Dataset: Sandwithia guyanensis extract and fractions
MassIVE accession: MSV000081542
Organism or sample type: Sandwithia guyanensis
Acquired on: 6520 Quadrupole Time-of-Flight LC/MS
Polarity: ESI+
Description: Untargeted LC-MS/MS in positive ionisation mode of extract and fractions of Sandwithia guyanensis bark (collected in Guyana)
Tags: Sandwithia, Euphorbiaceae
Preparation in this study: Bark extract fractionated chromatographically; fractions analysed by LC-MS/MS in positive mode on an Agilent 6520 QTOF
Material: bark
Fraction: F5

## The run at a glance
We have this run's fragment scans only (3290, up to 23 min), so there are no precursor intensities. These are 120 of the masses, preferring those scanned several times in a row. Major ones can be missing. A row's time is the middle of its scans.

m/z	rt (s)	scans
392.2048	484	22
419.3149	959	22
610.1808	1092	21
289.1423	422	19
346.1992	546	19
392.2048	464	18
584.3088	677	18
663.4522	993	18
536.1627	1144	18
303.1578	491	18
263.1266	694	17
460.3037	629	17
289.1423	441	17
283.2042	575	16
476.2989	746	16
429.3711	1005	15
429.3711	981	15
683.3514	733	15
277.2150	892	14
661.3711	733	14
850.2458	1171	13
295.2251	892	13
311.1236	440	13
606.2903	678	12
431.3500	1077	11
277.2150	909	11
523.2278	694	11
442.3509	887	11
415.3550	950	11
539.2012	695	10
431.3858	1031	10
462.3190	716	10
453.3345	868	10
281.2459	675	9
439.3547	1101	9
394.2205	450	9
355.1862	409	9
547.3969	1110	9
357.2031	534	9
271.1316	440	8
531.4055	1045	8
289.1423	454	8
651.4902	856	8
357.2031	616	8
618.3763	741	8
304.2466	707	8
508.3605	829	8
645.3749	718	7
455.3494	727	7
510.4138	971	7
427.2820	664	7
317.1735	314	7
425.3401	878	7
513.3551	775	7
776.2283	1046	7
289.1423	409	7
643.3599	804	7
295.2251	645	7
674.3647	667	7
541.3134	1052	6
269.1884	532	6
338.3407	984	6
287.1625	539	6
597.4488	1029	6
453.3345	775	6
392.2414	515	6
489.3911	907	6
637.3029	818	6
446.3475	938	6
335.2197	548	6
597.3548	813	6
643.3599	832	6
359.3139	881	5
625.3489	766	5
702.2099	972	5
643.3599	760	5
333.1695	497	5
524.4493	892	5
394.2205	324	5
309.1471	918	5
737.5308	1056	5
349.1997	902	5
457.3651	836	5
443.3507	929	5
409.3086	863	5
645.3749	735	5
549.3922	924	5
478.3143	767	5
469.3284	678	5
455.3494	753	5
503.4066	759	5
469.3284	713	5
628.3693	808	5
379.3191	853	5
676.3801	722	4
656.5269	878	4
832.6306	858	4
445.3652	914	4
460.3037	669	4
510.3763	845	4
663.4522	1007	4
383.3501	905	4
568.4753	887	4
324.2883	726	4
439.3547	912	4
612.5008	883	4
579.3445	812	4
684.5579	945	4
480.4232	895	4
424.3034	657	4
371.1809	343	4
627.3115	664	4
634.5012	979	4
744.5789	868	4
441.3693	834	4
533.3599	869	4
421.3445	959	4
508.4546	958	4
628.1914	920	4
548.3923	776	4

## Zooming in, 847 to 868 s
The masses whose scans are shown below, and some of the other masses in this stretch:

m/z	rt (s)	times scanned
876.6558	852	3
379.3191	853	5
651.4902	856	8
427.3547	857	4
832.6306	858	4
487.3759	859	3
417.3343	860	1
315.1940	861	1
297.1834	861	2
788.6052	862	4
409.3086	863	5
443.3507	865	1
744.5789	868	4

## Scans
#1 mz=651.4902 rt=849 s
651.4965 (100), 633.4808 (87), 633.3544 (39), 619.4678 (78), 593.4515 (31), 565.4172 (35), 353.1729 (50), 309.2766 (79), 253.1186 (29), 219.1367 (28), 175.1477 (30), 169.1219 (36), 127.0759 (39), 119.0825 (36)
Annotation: Mass differences fit H2O to 633.4808, CH4O to 619.4678. Fragments with one fitting formula: 127.0759 C7H11O2+. No confident formula. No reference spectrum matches.

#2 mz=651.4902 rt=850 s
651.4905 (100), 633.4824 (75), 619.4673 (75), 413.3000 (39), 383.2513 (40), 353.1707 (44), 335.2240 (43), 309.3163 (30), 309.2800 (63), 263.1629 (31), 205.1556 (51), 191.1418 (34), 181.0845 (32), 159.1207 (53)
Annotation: Mass differences fit H2O to 633.4824, CH4O to 619.4673. No confident formula. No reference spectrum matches.

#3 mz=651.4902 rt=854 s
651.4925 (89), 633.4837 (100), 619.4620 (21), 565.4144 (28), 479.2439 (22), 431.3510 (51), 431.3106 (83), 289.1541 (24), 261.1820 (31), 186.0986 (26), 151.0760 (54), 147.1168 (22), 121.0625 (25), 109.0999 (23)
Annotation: Mass differences fit H2O to 633.4837. Fragments with one fitting formula: 151.0760 C9H11O2+, 147.1168 C11H15+. No confident formula. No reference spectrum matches.

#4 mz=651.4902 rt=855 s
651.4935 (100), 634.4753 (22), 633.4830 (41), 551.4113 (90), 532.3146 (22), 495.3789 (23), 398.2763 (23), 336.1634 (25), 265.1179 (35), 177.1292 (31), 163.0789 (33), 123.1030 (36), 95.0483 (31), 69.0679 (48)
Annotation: Mass differences fit H2O to 633.4830. No confident formula. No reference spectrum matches.

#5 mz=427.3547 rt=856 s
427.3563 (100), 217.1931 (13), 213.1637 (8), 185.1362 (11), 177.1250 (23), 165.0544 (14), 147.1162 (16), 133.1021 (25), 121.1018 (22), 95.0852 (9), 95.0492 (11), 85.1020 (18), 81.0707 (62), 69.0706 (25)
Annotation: Ion formula C29H47O2+; adduct and structure open. Likely class: Steroids and steroid derivatives.
Chance of each structure for C29H46O2 [M+H]+:
8% CC(C)=CCCC(C)C1CCC2C3CC=C4C(C)(CCC(O)C45CC5)C3C(O)CC12C
5% CC(=O)C(=CCC(C)C1CCC2C3CC=C4CC(O)CCC4(C)C3CCC12C)C(C)C
5% CC(C)=CCCC(C)C1CC(O)C2C3CC=C4C(C)(CCC(O)C45CC5)C3CCC12C
5% CC(C)CCC(O)C(C)C1CCC2C3CC=C4C5(CC5)C(=O)CCC4(C)C3CCC12C
77% not listed
Assigned peaks:
427.3563 = C29H47O2+ (precursor)
213.1637 = C16H21+
147.1162 = C11H15+
133.1021 = C10H13+
95.0852 = C7H11+
95.0492 = C6H7O+
85.1020 = C6H13+
81.0707 = C6H9+
69.0706 = C5H9+

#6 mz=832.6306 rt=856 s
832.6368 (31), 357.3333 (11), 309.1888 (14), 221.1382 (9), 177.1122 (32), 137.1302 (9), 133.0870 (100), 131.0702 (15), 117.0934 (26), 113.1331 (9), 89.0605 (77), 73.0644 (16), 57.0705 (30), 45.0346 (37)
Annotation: Tentative composition C42H90NO14+. A better scan would help confirm this.
Chance of each structure for C42H86O14 [M+NH4]+:
28% CCCCCCCCCCCCCCCCOCCOCCOCCOCCOCCOCCOCCOCCOCCOCCOCCOCCOCCO
72% not listed
Assigned peaks:
832.6368 = C42H90NO14+ (precursor)
221.1382 = C10H21O5+
177.1122 = C8H17O4+
133.0870 = C6H13O3+
131.0702 = C6H11O3+
113.1331 = C8H17+
89.0605 = C4H9O2+
73.0644 = C4H9O+
57.0705 = C4H9+

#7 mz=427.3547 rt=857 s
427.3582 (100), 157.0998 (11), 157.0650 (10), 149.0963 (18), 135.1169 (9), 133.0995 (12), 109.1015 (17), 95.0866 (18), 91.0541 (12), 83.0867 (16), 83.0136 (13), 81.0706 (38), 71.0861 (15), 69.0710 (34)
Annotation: Ion formula C29H47O2+; adduct and structure open. Likely class: Steroids and steroid derivatives.
Chance of each structure for C29H46O2 [M+H]+:
17% Cholesta-3,5-dien-3-ol acetate, CC(=O)OC1=CC2=CCC3C(CCC4(C)C(C(C)CCCC(C)C)CCC34)C2(C)CC1
8% 7-Oxostigmasterol, CCC(C=CC(C)C1CCC2C3C(=O)C=C4CC(O)CCC4(C)C3CCC12C)C(C)C
7% CC(C)=CCCC(C)C1CCC2C3=C(CCC21C)C1(C)CCC(O)C(C)(C=O)C1CC3
5% CC(=O)OC1=CCC2(C)C(=C1)CCC1C2CCC2(C)C(C(C)CCCC(C)C)CCC12
4% CC(=O)C1CC2(C)C(=CC1=O)CCC1C2CCC2(C)C(C(C)CCCC(C)C)CCC12
59% not listed
Assigned peaks:
427.3582 = C29H47O2+ (precursor)
157.0650 = C11H9O+
149.0963 = C10H13O+
135.1169 = C10H15+
109.1015 = C8H13+
91.0541 = C7H7+
83.0136 = C4H3O2+
81.0706 = C6H9+
71.0861 = C5H11+

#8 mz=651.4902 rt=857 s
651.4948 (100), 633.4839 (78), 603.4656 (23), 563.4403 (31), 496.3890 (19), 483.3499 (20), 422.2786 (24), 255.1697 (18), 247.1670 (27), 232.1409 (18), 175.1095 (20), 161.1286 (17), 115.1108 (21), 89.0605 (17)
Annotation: Mass differences fit H2O to 633.4839. Fragments with one fitting formula: 161.1286 C7H17N2O2+, 89.0605 C4H9O2+. Often a marker: 89.0605 (polyethylene glycol unit); isomers are possible. No confident formula. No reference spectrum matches.

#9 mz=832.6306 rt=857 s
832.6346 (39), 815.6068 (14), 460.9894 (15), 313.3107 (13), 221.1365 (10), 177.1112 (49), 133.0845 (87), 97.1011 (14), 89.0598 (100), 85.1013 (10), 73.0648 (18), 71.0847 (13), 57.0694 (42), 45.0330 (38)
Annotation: Tentative composition C42H90NO14+. A better scan would help confirm this.
Chance of each structure for C42H86O14 [M+NH4]+:
28% CCCCCCCCCCCCCCCCOCCOCCOCCOCCOCCOCCOCCOCCOCCOCCOCCOCCOCCO
72% not listed
Assigned peaks:
832.6346 = C42H90NO14+ (precursor)
815.6068 = C42H87O14+ (loss of NH3)
313.3107 = C20H41O2+
97.1011 = C7H13+
89.0598 = C4H9O2+
85.1013 = C6H13+
73.0648 = C4H9O+
71.0847 = C5H11+
57.0694 = C4H9+
45.0330 = C2H5O+

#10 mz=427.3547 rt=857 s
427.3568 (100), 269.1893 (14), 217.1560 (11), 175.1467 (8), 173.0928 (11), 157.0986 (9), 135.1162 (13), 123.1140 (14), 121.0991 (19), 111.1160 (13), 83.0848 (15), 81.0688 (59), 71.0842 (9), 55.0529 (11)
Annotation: Tentative composition C29H47O2+.

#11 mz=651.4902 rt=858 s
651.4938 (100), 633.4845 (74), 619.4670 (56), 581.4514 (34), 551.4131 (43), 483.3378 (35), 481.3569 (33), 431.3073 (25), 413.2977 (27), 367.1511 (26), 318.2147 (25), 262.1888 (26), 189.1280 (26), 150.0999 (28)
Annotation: Mass differences fit H2O to 633.4845, CH4O to 619.4670. No confident formula. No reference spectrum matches.

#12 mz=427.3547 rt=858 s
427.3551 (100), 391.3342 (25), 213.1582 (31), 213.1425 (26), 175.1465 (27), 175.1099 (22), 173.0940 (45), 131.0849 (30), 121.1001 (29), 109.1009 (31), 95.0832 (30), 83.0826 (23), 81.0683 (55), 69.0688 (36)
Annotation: Tentative composition C29H47O2+. Some main peaks are unassigned, so the spectrum may be mixed.

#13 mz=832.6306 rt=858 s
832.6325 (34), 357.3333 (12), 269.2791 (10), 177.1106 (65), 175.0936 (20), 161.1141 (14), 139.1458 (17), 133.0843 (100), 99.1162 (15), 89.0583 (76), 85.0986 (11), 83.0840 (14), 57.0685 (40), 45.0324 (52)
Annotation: Tentative composition C42H90NO14+.

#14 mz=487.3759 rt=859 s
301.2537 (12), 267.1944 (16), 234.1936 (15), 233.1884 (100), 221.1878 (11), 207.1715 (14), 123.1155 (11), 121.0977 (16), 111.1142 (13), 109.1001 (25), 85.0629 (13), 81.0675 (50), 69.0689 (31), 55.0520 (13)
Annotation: Tentative composition C31H51O4+.

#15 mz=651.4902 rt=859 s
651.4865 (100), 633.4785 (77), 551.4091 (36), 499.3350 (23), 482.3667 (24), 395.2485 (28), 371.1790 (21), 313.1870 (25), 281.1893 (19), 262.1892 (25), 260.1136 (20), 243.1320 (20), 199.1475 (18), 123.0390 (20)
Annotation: No confident formula. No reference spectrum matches.

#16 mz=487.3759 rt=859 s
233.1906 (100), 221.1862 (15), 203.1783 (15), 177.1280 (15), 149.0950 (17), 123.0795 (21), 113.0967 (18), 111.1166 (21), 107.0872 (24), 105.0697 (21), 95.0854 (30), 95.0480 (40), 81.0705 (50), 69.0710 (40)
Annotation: Tentative composition C31H51O4+.
Assigned peaks:
233.1906 = C16H25O+
177.1280 = C12H17O+
113.0967 = C7H13O+
111.1166 = C8H15+
105.0697 = C8H9+
95.0854 = C7H11+
81.0705 = C6H9+

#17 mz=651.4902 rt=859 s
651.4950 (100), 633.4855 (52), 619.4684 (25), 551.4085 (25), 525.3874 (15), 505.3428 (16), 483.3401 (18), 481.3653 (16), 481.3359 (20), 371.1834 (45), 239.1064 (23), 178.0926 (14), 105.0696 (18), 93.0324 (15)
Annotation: Mass differences fit CH4O to 619.4684. Fragments with one fitting formula: 105.0696 C8H9+. No confident formula. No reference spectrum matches.

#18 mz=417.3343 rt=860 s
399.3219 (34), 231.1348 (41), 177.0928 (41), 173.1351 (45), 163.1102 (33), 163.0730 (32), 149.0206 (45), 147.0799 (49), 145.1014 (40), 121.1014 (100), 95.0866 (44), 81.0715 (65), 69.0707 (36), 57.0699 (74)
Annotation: Ion formula C27H45O3+; adduct and structure open.

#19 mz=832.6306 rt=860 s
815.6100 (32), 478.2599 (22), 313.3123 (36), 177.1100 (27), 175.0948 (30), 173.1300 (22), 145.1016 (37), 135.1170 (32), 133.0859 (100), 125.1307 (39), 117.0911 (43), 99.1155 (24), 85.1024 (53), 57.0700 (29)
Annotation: Tentative composition C42H90NO14+.
Assigned peaks:
815.6100 = C42H87O14+ (loss of NH3)
145.1016 = C11H13+
135.1170 = C10H15+
133.0859 = C6H13O3+
117.0911 = C6H13O2+
57.0700 = C4H9+

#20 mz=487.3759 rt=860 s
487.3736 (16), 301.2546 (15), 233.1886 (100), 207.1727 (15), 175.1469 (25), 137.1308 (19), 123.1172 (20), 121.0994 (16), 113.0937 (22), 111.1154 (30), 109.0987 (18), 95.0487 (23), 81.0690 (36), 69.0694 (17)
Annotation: Ion formula C31H51O4+; adduct and structure open.

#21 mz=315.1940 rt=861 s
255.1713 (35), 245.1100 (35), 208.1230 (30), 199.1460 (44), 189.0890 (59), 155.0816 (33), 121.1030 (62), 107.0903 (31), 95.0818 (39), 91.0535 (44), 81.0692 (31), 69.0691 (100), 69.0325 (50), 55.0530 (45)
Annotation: Ion formula C20H27O3+; adduct and structure open. Some main peaks are unassigned, so the spectrum may be mixed.

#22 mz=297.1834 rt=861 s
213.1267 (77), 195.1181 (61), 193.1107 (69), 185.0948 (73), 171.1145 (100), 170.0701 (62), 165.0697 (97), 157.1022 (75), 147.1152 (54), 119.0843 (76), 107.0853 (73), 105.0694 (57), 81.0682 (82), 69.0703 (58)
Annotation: Tentative composition C20H25O2+.

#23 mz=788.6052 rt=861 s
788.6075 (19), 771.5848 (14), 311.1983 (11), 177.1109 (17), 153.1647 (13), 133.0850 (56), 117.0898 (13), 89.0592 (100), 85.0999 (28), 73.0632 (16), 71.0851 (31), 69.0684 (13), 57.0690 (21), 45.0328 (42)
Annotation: Tentative composition C40H86NO13+. A better scan would help confirm this.
Chance of each structure for C40H82O13 [M+NH4]+:
31% CCCCCCCCCCCCCCCCOCCOCCOCCOCCOCCOCCOCCOCCOCCOCCOCCOCCO
69% not listed
Assigned peaks:
788.6075 = C40H86NO13+ (precursor)
771.5848 = C40H83O13+ (loss of NH3)
153.1647 = C11H21+
89.0592 = C4H9O2+
71.0851 = C5H11+
57.0690 = C4H9+
45.0328 = C2H5O+

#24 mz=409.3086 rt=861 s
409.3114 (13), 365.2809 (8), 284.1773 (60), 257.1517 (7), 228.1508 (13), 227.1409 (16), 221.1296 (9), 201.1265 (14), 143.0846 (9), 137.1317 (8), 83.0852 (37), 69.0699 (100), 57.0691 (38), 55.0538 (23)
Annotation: Tentative composition C28H41O2+.
Assigned peaks:
409.3114 = C28H41O2+ (precursor)
284.1773 = C19H24O2+•
228.1508 = C16H20O+•
201.1265 = C14H17O+
143.0846 = C11H11+
137.1317 = C10H17+
83.0852 = C6H11+
69.0699 = C5H9+
57.0691 = C4H9+
55.0538 = C4H7+

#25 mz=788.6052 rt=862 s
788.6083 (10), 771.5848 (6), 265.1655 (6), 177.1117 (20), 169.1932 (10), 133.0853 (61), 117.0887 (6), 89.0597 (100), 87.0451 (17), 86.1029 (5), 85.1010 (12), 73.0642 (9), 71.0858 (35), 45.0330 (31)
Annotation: Tentatively CCCCCCCCCCCCCCCCOCCOCCOCCOCCOCCOCCOCCOCCOCCOCCOCCOCCO or a related isomer (C40H82O13, [M+NH4]+). Likely class: Organooxygen compounds.
Chance of each structure for C40H82O13 [M+NH4]+:
27% CCCCCCCCCCCCCCCCOCCOCCOCCOCCOCCOCCOCCOCCOCCOCCOCCOCCO
73% not listed
Assigned peaks:
788.6083 = C40H86NO13+ (precursor)
771.5848 = C40H83O13+ (loss of NH3)
265.1655 = C12H25O6+
177.1117 = C8H17O4+
133.0853 = C6H13O3+
89.0597 = C4H9O2+
87.0451 = C4H7O2+
85.1010 = C6H13+
73.0642 = C4H9O+
71.0858 = C5H11+
45.0330 = C2H5O+

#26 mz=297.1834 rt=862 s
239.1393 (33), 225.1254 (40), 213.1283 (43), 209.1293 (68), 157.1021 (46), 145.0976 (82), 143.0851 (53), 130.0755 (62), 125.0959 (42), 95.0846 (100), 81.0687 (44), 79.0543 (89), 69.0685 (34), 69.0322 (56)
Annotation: Tentative composition C20H25O2+.

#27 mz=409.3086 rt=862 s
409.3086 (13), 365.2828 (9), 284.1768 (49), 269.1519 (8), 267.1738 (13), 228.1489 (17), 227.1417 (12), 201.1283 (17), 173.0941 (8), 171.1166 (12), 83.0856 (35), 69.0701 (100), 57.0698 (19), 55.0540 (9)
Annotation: Tentative composition C28H41O2+.
Assigned peaks:
409.3086 = C28H41O2+ (precursor)
365.2828 = C26H37O+ (loss of C2H4O)
284.1768 = C19H24O2+•
267.1738 = C19H23O+
201.1283 = C14H17O+
171.1166 = C13H15+
83.0856 = C6H11+
69.0701 = C5H9+
57.0698 = C4H9+
55.0540 = C4H7+

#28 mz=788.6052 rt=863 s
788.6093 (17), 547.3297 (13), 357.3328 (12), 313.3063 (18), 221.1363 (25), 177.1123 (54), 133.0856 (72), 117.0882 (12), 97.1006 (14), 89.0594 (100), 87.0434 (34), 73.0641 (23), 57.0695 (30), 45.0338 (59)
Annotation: Tentatively CCCCCCCCCCCCCCCCOCCOCCOCCOCCOCCOCCOCCOCCOCCOCCOCCOCCO or a related isomer (C40H82O13, [M+NH4]+). Likely class: Organooxygen compounds.
Chance of each structure for C40H82O13 [M+NH4]+:
27% CCCCCCCCCCCCCCCCOCCOCCOCCOCCOCCOCCOCCOCCOCCOCCOCCOCCO
73% not listed
Assigned peaks:
788.6093 = C40H86NO13+ (precursor)
177.1123 = C8H17O4+
133.0856 = C6H13O3+
97.1006 = C7H13+
89.0594 = C4H9O2+
87.0434 = C4H7O2+
73.0641 = C4H9O+
57.0695 = C4H9+
45.0338 = C2H5O+

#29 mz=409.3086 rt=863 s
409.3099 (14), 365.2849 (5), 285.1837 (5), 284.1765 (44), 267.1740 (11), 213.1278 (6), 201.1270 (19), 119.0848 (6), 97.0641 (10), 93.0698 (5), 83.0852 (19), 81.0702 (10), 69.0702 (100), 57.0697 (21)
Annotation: Tentative composition C28H41O2+.
Assigned peaks:
409.3099 = C28H41O2+ (precursor)
365.2849 = C26H37O+ (loss of C2H4O)
284.1765 = C19H24O2+•
267.1740 = C19H23O+
213.1278 = C15H17O+
201.1270 = C14H17O+
119.0848 = C9H11+
97.0641 = C6H9O+
93.0698 = C7H9+
83.0852 = C6H11+
81.0702 = C6H9+
69.0702 = C5H9+
57.0697 = C4H9+

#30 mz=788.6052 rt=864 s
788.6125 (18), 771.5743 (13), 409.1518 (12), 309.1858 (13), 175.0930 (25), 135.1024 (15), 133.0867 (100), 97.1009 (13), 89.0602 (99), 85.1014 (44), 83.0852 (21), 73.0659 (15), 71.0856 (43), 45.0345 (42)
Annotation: C40H86NO13+; most likely C40H82O13 as [M+NH4]+. No structure assigned.
Chance of each structure for C40H82O13 [M+NH4]+:
49% CCCCCCCCCCCCCCCCOCCOCCOCCOCCOCCOCCOCCOCCOCCOCCOCCOCCO
51% not listed
Assigned peaks:
788.6125 = C40H86NO13+ (precursor)
309.1858 = C21H25O2+
135.1024 = C6H15O3+
133.0867 = C6H13O3+
97.1009 = C7H13+
89.0602 = C4H9O2+
85.1014 = C6H13+
83.0852 = C6H11+
71.0856 = C5H11+
45.0345 = C2H5O+

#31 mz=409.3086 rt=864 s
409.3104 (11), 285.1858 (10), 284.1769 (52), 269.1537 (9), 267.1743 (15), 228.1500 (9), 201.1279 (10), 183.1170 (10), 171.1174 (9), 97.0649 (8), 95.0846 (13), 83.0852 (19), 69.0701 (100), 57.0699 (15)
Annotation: Tentative composition C28H41O2+.
Assigned peaks:
409.3104 = C28H41O2+ (precursor)
285.1858 = C19H25O2+
284.1769 = C19H24O2+•
269.1537 = C18H21O2+
267.1743 = C19H23O+
201.1279 = C14H17O+
183.1170 = C14H15+
171.1174 = C13H15+
97.0649 = C6H9O+
95.0846 = C7H11+
83.0852 = C6H11+
69.0701 = C5H9+
57.0699 = C4H9+

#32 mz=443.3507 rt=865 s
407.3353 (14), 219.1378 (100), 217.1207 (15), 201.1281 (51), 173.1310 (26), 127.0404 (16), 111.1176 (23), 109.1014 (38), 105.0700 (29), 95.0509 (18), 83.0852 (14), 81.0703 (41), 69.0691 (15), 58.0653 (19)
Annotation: Ion formula C29H47O3+; adduct and structure open.
Chance of each structure for C29H46O3 [M+H]+:
20% 4beta-methylzymosterol-4alpha-carboxylate, CC(C)=CCCC(C)C1CCC2C3=C(CCC21C)C1(C)CCC(O)C(C)(C(=O)O)C1CC3
80% not listed
Assigned peaks:
219.1378 = C14H19O2+
201.1281 = C14H17O+
111.1176 = C8H15+
109.1014 = C8H13+
105.0700 = C8H9+
83.0852 = C6H11+
81.0703 = C6H9+
69.0691 = C5H9+

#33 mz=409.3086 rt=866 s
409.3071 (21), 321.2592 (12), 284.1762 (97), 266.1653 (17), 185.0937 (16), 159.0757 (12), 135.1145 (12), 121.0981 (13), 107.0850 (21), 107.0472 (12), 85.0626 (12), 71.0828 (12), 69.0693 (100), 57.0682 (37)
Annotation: Tentative composition C28H41O2+.
Assigned peaks:
409.3071 = C28H41O2+ (precursor)
321.2592 = C24H33+ (loss of C4H8O2)
284.1762 = C19H24O2+•
107.0850 = C8H11+
69.0693 = C5H9+

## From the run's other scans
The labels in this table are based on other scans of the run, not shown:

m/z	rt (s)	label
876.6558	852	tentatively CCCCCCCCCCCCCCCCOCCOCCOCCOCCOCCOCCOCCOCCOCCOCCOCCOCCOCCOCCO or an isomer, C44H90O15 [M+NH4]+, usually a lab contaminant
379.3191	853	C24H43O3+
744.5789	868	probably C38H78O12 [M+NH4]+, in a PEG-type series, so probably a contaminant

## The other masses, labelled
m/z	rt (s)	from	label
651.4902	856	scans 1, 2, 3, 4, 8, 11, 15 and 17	unknown
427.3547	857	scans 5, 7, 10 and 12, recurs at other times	C29H47O2+ (perhaps background, or a peak's tail)
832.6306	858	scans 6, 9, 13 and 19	tentatively C42H90NO14+, in a PEG-type series, so probably a contaminant
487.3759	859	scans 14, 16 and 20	tentatively C31H51O4+
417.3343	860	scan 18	probably C27H45O3+
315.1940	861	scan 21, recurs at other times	probably C20H27O3+ (the spectrum may be mixed) (perhaps background, or a peak's tail)
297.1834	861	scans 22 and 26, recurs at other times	tentatively C20H25O2+ (perhaps background, or a peak's tail)
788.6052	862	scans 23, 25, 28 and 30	tentatively CCCCCCCCCCCCCCCCOCCOCCOCCOCCOCCOCCOCCOCCOCCOCCOCCOCCO or an isomer, C40H82O13 [M+NH4]+, usually a lab contaminant
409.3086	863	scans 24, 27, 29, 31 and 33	tentatively C28H41O2+
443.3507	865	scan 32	C29H47O3+